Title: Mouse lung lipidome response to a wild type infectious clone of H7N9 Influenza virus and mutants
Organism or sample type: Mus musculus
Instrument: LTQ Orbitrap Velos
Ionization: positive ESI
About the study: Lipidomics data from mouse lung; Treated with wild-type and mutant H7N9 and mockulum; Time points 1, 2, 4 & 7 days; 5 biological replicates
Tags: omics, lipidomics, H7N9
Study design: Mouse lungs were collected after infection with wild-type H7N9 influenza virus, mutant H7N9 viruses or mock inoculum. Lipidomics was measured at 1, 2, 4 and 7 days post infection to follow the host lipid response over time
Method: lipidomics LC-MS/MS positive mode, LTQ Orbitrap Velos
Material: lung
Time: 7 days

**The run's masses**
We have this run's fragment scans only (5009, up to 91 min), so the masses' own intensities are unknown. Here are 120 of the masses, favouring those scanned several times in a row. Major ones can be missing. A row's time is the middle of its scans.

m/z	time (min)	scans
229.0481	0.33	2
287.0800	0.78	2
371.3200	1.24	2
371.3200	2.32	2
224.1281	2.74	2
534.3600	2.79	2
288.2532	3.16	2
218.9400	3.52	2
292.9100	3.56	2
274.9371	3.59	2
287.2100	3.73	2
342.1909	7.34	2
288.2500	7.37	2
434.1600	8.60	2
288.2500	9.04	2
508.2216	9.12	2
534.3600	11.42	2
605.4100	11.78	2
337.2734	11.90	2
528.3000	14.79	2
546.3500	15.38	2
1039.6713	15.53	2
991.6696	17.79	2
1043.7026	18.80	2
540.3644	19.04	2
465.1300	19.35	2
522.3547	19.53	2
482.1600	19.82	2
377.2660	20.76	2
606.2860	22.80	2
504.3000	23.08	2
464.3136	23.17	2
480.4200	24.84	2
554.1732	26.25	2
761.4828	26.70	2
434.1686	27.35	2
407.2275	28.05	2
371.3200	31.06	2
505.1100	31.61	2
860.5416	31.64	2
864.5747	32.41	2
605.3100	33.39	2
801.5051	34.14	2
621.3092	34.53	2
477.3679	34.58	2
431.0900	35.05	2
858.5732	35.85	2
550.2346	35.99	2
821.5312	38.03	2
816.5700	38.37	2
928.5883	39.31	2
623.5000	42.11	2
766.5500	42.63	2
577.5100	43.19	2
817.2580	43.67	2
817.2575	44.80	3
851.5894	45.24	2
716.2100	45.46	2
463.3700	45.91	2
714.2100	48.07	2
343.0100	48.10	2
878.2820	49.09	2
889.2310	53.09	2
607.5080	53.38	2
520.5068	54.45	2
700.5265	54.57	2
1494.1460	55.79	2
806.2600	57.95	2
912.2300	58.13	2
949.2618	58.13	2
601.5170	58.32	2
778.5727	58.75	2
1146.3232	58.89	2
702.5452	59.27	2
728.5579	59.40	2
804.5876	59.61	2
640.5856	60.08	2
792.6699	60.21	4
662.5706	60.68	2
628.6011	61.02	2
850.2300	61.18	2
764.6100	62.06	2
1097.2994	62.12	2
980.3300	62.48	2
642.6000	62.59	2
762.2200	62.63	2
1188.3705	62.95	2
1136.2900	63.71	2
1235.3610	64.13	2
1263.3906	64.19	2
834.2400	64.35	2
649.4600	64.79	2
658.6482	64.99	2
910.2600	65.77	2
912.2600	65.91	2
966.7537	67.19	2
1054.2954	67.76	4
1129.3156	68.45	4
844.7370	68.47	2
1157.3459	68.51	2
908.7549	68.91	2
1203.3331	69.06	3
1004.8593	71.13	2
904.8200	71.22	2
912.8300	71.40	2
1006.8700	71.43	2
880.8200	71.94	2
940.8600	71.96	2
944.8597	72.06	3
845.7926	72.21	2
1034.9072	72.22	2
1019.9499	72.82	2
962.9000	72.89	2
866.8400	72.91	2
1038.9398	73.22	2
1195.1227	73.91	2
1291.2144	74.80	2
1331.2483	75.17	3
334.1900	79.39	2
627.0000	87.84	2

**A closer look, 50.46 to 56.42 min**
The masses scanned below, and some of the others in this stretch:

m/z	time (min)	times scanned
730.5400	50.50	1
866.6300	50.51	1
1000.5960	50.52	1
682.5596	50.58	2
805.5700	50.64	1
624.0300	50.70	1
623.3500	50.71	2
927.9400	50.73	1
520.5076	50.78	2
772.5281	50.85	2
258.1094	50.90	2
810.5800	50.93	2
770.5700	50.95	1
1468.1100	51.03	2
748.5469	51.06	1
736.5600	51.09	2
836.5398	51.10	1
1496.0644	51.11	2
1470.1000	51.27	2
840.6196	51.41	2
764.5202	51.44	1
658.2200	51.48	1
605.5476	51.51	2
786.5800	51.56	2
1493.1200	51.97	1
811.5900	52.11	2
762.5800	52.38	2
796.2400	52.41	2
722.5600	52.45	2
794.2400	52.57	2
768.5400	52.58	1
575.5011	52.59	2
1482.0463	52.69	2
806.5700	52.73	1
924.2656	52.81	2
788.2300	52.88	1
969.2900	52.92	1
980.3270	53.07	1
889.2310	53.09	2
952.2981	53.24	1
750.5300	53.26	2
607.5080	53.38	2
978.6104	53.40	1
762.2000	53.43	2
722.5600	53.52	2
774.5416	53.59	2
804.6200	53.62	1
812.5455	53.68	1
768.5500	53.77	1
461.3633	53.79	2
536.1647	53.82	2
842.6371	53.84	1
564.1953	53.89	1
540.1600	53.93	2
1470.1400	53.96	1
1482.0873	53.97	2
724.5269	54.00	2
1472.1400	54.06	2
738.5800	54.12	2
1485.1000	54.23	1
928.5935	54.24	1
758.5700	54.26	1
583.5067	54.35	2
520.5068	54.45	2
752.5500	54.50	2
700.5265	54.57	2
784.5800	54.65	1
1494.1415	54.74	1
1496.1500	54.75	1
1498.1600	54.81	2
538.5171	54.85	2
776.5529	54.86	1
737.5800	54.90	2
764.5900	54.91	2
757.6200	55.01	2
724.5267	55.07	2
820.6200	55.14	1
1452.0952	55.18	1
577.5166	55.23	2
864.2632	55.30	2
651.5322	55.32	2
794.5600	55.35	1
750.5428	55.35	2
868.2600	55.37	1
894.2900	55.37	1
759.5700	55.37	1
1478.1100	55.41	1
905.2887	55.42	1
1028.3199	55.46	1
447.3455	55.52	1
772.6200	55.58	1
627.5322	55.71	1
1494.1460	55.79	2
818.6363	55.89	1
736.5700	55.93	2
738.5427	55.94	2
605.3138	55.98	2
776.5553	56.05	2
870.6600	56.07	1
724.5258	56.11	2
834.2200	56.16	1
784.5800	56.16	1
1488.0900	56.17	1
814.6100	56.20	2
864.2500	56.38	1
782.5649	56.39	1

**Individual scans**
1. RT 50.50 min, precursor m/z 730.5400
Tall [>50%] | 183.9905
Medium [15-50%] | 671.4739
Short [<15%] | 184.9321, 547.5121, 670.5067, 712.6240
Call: Best ion formula, uncertain: C40H77NO8P+. This scan alone may not settle the call.

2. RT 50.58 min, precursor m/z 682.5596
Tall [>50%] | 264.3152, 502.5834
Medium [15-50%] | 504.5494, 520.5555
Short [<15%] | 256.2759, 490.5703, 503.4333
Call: Ion formula C40H76NO7+; adduct and structure open. This scan alone may not settle the call. Much of the strong signal is not assigned to this ion.

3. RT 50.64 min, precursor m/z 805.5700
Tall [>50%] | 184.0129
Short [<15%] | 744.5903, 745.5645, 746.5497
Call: Tentatively the lipid PS 36:2 (C42H78NO10P, [M+NH4]+). (p = 0.55)

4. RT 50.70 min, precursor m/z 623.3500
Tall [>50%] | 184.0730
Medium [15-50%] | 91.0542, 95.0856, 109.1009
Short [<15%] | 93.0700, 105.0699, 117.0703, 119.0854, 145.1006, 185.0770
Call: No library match. No formula scored well. By mass alone: 145.1006 C11H13+, 119.0854 C9H11+, 117.0703 C9H9+, 109.1009 C8H13+, 105.0699 C8H9+, 95.0856 C7H11+, 93.0700 C7H9+, 91.0542 C7H7+.

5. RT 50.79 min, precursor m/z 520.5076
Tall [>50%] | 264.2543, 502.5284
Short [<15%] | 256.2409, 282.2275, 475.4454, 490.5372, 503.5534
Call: Ion formula C34H66NO2+; adduct and structure open. This scan alone may not settle the call. Much of the strong signal is not assigned to this ion.

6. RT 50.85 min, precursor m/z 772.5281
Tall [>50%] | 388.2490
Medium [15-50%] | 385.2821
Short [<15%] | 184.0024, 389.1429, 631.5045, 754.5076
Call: Ion formula C45H75NO7P+; adduct and structure open. (p = 0.96). Likely class: Glycerophospholipids. This scan alone may not settle the call.
Fragment ions:
  388.2490 C23H34NO4+

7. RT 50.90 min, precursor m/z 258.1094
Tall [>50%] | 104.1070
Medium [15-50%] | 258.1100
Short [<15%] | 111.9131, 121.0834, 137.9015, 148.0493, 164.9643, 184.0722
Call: Best ion formula, uncertain: C8H21NO6P+. (p = 0.71). Likely class: Glycerophospholipids.
Fragment ions:
  104.1070 C5H14NO+ (loss of C3H7O5P)
  258.1100 precursor

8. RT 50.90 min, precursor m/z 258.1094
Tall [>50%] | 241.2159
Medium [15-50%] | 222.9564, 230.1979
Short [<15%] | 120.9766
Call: Best ion formula, uncertain: C8H21NO6P+. Much of the strong signal is not assigned to this ion.

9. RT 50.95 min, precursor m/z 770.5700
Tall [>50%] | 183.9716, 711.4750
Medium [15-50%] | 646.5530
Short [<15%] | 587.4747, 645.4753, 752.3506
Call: Best ion formula, uncertain: C43H81NO8P+. Much of the strong signal is not assigned to this ion.

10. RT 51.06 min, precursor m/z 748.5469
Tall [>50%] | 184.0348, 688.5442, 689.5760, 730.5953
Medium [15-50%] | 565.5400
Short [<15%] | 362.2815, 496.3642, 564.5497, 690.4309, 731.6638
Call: Best ion formula, uncertain: C40H79NO9P+. This scan alone may not settle the call.

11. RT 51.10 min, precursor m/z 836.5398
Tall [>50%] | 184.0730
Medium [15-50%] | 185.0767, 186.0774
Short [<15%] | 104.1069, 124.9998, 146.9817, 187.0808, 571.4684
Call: C46H79NO10P+; most likely C46H78NO10P as [M+H]+. No structure assigned. This scan alone may not settle the call. (p = 0.87).
Fragment ions:
  104.1069 C5H14NO+
  184.0730 C5H15NO4P+

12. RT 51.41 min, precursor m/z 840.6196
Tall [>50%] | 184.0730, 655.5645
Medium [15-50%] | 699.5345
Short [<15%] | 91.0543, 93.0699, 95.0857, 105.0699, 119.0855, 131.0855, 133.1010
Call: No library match. No formula scored well. By mass alone: 133.1010 C10H13+, 131.0855 C10H11+, 119.0855 C9H11+, 105.0699 C8H9+, 95.0857 C7H11+, 93.0699 C7H9+, 91.0543 C7H7+.

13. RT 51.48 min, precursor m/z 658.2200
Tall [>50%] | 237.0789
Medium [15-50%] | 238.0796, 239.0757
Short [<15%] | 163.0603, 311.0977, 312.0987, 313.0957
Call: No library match. Candidate ion formulas, none certain: C29H37N3NaO13+ 0.37.

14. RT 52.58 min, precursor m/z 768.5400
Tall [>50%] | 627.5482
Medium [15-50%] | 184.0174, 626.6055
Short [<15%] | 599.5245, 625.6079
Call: Best ion formula, uncertain: C43H77NO8P+. What was isolated is the M+2 isotope of that ion.

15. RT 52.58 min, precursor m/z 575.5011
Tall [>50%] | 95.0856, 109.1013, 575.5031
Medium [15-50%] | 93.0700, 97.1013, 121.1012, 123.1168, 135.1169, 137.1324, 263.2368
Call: Best ion formula, uncertain: C37H67O4+. (p = 0.56).
Fragment ions:
  93.0700 C7H9+
  95.0856 C7H11+
  97.1013 C7H13+
  109.1013 C8H13+
  121.1012 C9H13+
  123.1168 C9H15+
  135.1169 C10H15+
  137.1324 C10H17+
  263.2368 C18H31O+
  575.5031 precursor

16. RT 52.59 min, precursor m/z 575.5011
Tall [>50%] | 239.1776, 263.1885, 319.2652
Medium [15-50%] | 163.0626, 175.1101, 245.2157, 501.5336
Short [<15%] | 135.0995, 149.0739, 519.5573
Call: Ion formula C37H67O4+; adduct and structure open. This scan alone may not settle the call.

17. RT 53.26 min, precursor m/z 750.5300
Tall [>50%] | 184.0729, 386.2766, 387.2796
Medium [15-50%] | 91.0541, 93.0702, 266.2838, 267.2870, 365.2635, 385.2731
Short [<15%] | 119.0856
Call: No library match. No formula scored well. By mass alone: 119.0856 C9H11+, 93.0702 C7H9+, 91.0541 C7H7+.

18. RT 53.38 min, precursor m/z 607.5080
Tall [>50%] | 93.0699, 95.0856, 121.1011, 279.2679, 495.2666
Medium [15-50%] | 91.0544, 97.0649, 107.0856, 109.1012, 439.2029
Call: Best ion formula, uncertain: C41H67O3+.
Fragment ions:
  91.0544 C7H7+
  93.0699 C7H9+
  95.0856 C7H11+
  97.0649 C6H9O+
  107.0856 C8H11+
  109.1012 C8H13+
  121.1011 C9H13+
  279.2679 C19H35O+

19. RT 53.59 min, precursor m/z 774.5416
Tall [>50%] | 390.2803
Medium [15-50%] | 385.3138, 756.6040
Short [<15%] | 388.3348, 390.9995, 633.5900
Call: Ion formula C45H77NO7P+; adduct and structure open. This scan alone may not settle the call. (p = 0.98).
Fragment ions:
  390.2803 C27H36NO+

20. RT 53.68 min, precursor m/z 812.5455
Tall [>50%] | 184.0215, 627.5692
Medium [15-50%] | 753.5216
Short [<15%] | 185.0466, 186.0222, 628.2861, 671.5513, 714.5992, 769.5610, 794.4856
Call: Probably PS 38:4, C44H78NO10P, as [M+H]+. This scan alone may not settle the call. (p = 0.84).
Fragment ions:
  185.0466 C11H7NO2+•
  627.5692 C42H75O3+ (loss of C2H4NO7P)
  671.5513 C43H76O3P+ (loss of CH3NO7)

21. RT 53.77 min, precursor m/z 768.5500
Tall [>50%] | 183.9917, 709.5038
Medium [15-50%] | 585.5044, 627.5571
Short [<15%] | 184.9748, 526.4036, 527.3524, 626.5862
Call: Best ion formula, uncertain: C41H80NNaO8P+. (p = 0.73) Likely class: Glycerophospholipids. This scan alone may not settle the call.

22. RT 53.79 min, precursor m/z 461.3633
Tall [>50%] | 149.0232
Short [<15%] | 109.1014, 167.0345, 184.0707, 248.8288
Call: C29H49O4+; most likely C29H48O4 as [M+H]+. No structure assigned. (p = 0.97).
Structure candidates for C29H48O4 [M+H]+, most likely first:
  0.25 1-O-decyl 2-O-undecyl benzene-1,2-dicarboxylate, CCCCCCCCCCCOC(=O)c1ccccc1C(=O)OCCCCCCCCCC
  0.04 CCCCCCCCCCCCCCOC(=O)c1ccccc1C(=O)OC(C(C)C)C(C)C
  0.03 2-O-heptan-2-yl 1-O-tetradecyl benzene-1,2-dicarboxylate, CCCCCCCCCCCCCCOC(=O)c1ccccc1C(=O)OC(C)CCCCC
  0.03 1-O-decyl 2-O-(9-methyldecyl) benzene-1,2-dicarboxylate, CCCCCCCCCCOC(=O)c1ccccc1C(=O)OCCCCCCCCC(C)C
  0.65 something else
Fragment ions:
  149.0232 C8H5O3+

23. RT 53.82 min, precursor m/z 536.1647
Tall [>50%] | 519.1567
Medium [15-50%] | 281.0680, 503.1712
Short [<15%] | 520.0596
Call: Likely siloxane background ion. This scan alone may not settle the call. (p = 0.93)

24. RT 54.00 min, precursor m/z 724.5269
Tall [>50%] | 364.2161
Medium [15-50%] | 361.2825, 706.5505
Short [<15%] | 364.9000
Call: Ion formula C41H75NO7P+; adduct and structure open. (p = 0.97). Likely class: Glycerophospholipids. This scan alone may not settle the call.
Fragment ions:
  364.2161 C21H33O3P+•

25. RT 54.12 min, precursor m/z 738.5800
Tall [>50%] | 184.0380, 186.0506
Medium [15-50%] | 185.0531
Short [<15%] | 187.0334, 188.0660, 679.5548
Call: Best ion formula, uncertain: C40H83NO8P+. What was isolated is the M+2 isotope of that ion.

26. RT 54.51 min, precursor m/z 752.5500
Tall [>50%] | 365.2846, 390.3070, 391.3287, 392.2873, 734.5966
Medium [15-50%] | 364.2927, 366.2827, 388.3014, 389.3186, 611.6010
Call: Best ion formula, uncertain: C43H77NO7P+. What was isolated is the M+2 isotope of that ion.

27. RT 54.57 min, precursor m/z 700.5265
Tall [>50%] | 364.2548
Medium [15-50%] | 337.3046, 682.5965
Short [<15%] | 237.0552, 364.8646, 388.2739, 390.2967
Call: Ion formula C39H75NO7P+; adduct and structure open. This scan alone may not settle the call.

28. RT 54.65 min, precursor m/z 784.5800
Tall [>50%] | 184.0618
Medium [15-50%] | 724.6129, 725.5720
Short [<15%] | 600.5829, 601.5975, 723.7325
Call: Best ion formula, uncertain: C44H83NO8P+.

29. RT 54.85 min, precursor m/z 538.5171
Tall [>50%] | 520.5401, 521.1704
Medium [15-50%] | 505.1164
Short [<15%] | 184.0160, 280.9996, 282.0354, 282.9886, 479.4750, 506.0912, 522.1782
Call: Best ion formula, uncertain: C34H68NO3+. This scan alone may not settle the call. Much of the strong signal is not assigned to this ion.

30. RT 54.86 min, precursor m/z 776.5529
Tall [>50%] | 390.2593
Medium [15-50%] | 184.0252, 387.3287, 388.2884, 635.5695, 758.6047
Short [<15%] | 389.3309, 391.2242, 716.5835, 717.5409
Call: Best ion formula, uncertain: C45H79NO7P+. This scan alone may not settle the call.

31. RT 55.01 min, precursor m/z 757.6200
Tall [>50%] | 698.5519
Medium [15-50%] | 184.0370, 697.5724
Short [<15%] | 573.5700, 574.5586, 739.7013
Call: Ion formula C43H86N2O6P+; adduct and structure open. This scan alone may not settle the call.

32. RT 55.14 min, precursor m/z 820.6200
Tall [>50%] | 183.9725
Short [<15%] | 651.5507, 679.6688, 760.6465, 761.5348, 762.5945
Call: Best ion formula, uncertain: C48H87NO7P+. Much of the strong signal is not assigned to this ion.

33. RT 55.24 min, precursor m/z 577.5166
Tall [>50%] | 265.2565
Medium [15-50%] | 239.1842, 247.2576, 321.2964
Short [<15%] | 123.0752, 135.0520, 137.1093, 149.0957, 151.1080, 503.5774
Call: Ion formula C37H69O4+; adduct and structure open. This scan alone may not settle the call.

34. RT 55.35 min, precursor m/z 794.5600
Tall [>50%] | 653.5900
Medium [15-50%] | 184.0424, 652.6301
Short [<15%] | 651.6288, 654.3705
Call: Best ion formula, uncertain: C45H79NO8P+. What was isolated is the M+2 isotope of that ion.

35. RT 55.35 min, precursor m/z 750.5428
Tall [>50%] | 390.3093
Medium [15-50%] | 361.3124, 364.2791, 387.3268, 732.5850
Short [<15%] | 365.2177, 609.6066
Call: Best ion formula, uncertain: C43H77NO7P+. This scan alone may not settle the call.

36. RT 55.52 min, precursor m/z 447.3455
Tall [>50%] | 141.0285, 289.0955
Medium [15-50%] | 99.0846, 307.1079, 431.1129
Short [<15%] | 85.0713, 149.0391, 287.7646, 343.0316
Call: Best ion formula, uncertain: C28H47O4+. This scan alone may not settle the call. Much of the strong signal is not assigned to this ion.

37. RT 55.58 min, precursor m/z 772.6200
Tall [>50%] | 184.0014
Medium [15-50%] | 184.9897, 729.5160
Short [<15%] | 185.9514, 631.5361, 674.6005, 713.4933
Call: Best ion formula, uncertain: C44H87NO7P+. (p = 0.61).
Fragment ions:
  184.0014 C3H7NO6P+

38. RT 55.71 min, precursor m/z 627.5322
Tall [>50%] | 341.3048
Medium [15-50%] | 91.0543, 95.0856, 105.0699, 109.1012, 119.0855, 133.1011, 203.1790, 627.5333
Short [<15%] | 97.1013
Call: Best ion formula, uncertain: C41H71O4+.
Fragment ions:
  91.0543 C7H7+
  95.0856 C7H11+
  97.1013 C7H13+
  105.0699 C8H9+
  109.1012 C8H13+
  119.0855 C9H11+
  133.1011 C10H13+
  203.1790 C15H23+
  341.3048 C21H41O3+
  627.5333 precursor

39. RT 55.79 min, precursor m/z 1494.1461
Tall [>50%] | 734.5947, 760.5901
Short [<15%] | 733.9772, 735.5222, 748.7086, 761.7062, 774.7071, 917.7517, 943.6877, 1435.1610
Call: Best ion formula, uncertain: C80H164N2NaO16P2+. This ion alone may not settle the call. Much of the strong signal is not assigned to this ion.

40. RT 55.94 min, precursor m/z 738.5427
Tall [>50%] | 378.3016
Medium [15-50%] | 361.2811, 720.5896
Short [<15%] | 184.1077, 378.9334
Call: C42H77NO7P+; most likely C42H76NO7P as [M+H]+. No structure assigned. This scan alone may not settle the call. (p = 0.82).
Fragment ions:
  378.3016 C23H40NO3+

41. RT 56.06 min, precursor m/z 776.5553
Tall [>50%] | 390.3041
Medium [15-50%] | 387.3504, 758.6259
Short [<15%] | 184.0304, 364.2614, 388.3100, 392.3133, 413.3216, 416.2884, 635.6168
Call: Tentatively the lipid PE 40:5 (C45H80NO8P, [M+H-H2O]+). (p = 0.60).
Fragment ions:
  364.2614 C18H39NO4P+
  387.3504 C26H45NO+•
  413.3216 C31H41+

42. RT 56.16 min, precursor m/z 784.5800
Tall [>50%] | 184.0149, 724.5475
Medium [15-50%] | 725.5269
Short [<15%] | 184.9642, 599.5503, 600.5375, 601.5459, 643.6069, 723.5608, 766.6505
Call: Best ion formula, uncertain: C42H84NNaO8P+. This ion alone may not settle the call.

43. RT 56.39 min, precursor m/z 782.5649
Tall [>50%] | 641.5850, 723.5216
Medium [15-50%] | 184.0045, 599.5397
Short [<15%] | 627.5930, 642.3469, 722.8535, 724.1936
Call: Best ion formula, uncertain: C44H81NO8P+. This scan alone may not settle the call. (p = 0.66).
Fragment ions:
  599.5397 C40H71O3+ (loss of C4H10NO5P)
  641.5850 C43H77O3+ (loss of CH4NO5P)
  723.5216 C41H74NO7P+•

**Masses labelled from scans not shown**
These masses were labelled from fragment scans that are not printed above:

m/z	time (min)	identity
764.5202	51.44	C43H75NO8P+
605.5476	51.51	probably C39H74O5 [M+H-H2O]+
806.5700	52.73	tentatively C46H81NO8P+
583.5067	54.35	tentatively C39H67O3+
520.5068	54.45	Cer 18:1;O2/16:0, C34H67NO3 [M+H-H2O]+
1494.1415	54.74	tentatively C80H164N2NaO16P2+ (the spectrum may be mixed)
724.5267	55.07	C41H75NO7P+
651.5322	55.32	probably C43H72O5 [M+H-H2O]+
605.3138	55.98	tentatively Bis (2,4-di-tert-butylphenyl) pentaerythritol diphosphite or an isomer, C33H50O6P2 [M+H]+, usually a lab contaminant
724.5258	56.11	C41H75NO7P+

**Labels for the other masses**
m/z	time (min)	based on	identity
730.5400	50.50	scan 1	tentatively C40H77NO8P+
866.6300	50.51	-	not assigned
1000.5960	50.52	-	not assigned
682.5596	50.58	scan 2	probably C40H76NO7+ (the spectrum may be mixed)
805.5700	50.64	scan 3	tentatively PS 36:2, C42H78NO10P [M+NH4]+
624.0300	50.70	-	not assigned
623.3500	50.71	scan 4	not assigned
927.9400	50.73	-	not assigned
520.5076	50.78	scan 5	probably C34H66NO2+ (the spectrum may be mixed)
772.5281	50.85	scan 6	probably C45H75NO7P+
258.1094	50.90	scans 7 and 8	tentatively C8H21NO6P+
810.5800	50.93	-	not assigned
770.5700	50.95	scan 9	tentatively C43H81NO8P+ (the spectrum may be mixed)
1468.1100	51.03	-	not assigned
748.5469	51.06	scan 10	tentatively C40H79NO9P+
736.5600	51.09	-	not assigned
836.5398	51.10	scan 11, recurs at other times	probably C46H78NO10P [M+H]+ (perhaps background, or a peak's tail)
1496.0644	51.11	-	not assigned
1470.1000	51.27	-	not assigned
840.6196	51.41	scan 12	not assigned
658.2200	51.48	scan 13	not assigned
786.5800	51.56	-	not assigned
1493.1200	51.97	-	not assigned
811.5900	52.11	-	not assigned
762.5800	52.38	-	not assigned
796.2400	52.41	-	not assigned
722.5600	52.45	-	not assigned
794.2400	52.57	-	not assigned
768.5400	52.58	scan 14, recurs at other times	perhaps an isotope peak of C43H77NO8P+ (perhaps background, or a peak's tail)
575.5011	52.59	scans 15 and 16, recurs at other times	tentatively C37H67O4+ (perhaps background, or a peak's tail)
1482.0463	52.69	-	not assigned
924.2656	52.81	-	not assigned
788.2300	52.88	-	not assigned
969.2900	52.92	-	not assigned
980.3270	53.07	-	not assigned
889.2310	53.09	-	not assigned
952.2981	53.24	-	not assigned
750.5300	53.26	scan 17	not assigned
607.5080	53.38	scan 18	tentatively C41H67O3+
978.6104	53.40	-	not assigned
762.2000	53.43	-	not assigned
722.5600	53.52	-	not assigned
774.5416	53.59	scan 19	probably C45H77NO7P+
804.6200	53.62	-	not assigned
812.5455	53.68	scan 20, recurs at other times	likely PS 38:4, C44H78NO10P [M+H]+ (perhaps background, or a peak's tail)
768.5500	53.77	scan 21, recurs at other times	tentatively C41H80NNaO8P+ (perhaps background, or a peak's tail)
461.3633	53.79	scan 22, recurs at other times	probably C29H48O4 [M+H]+ (perhaps background, or a peak's tail)
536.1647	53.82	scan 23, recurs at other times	probably a siloxane background ion (perhaps background, or a peak's tail)
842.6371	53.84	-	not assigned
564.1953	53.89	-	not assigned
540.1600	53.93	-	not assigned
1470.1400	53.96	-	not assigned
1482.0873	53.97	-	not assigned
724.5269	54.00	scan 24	probably C41H75NO7P+
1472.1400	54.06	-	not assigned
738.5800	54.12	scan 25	perhaps an isotope peak of C40H83NO8P+
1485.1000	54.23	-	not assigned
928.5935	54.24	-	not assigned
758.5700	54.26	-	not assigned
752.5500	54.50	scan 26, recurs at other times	perhaps an isotope peak of C43H77NO7P+ (perhaps background, or a peak's tail)
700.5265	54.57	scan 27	probably C39H75NO7P+
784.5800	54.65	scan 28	tentatively C44H83NO8P+
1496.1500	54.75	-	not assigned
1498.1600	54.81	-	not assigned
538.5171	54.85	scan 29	tentatively C34H68NO3+ (the spectrum may be mixed)
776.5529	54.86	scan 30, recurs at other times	tentatively C45H79NO7P+ (perhaps background, or a peak's tail)
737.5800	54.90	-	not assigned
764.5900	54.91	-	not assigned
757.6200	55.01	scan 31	probably C43H86N2O6P+
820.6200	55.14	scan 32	tentatively C48H87NO7P+ (the spectrum may be mixed)
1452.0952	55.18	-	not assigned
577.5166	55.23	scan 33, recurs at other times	probably C37H69O4+ (perhaps background, or a peak's tail)
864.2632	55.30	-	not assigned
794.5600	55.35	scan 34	perhaps an isotope peak of C45H79NO8P+
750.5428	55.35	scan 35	tentatively C43H77NO7P+
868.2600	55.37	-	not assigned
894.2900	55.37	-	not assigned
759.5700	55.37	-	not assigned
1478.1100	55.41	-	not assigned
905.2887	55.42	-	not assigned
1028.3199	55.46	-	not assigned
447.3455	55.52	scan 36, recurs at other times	tentatively C28H47O4+ (the spectrum may be mixed) (perhaps background, or a peak's tail)
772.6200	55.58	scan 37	tentatively C44H87NO7P+
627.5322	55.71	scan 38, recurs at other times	tentatively C41H71O4+ (perhaps background, or a peak's tail)
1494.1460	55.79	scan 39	tentatively C80H164N2NaO16P2+ (the spectrum may be mixed)
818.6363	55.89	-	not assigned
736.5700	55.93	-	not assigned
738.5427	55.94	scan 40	probably C42H76NO7P [M+H]+
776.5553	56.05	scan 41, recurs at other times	tentatively PE 40:5, C45H80NO8P [M+H-H2O]+ (perhaps background, or a peak's tail)
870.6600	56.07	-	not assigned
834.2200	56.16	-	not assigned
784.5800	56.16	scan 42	tentatively C42H84NNaO8P+
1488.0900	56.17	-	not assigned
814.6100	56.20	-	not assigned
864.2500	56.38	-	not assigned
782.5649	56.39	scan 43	tentatively C44H81NO8P+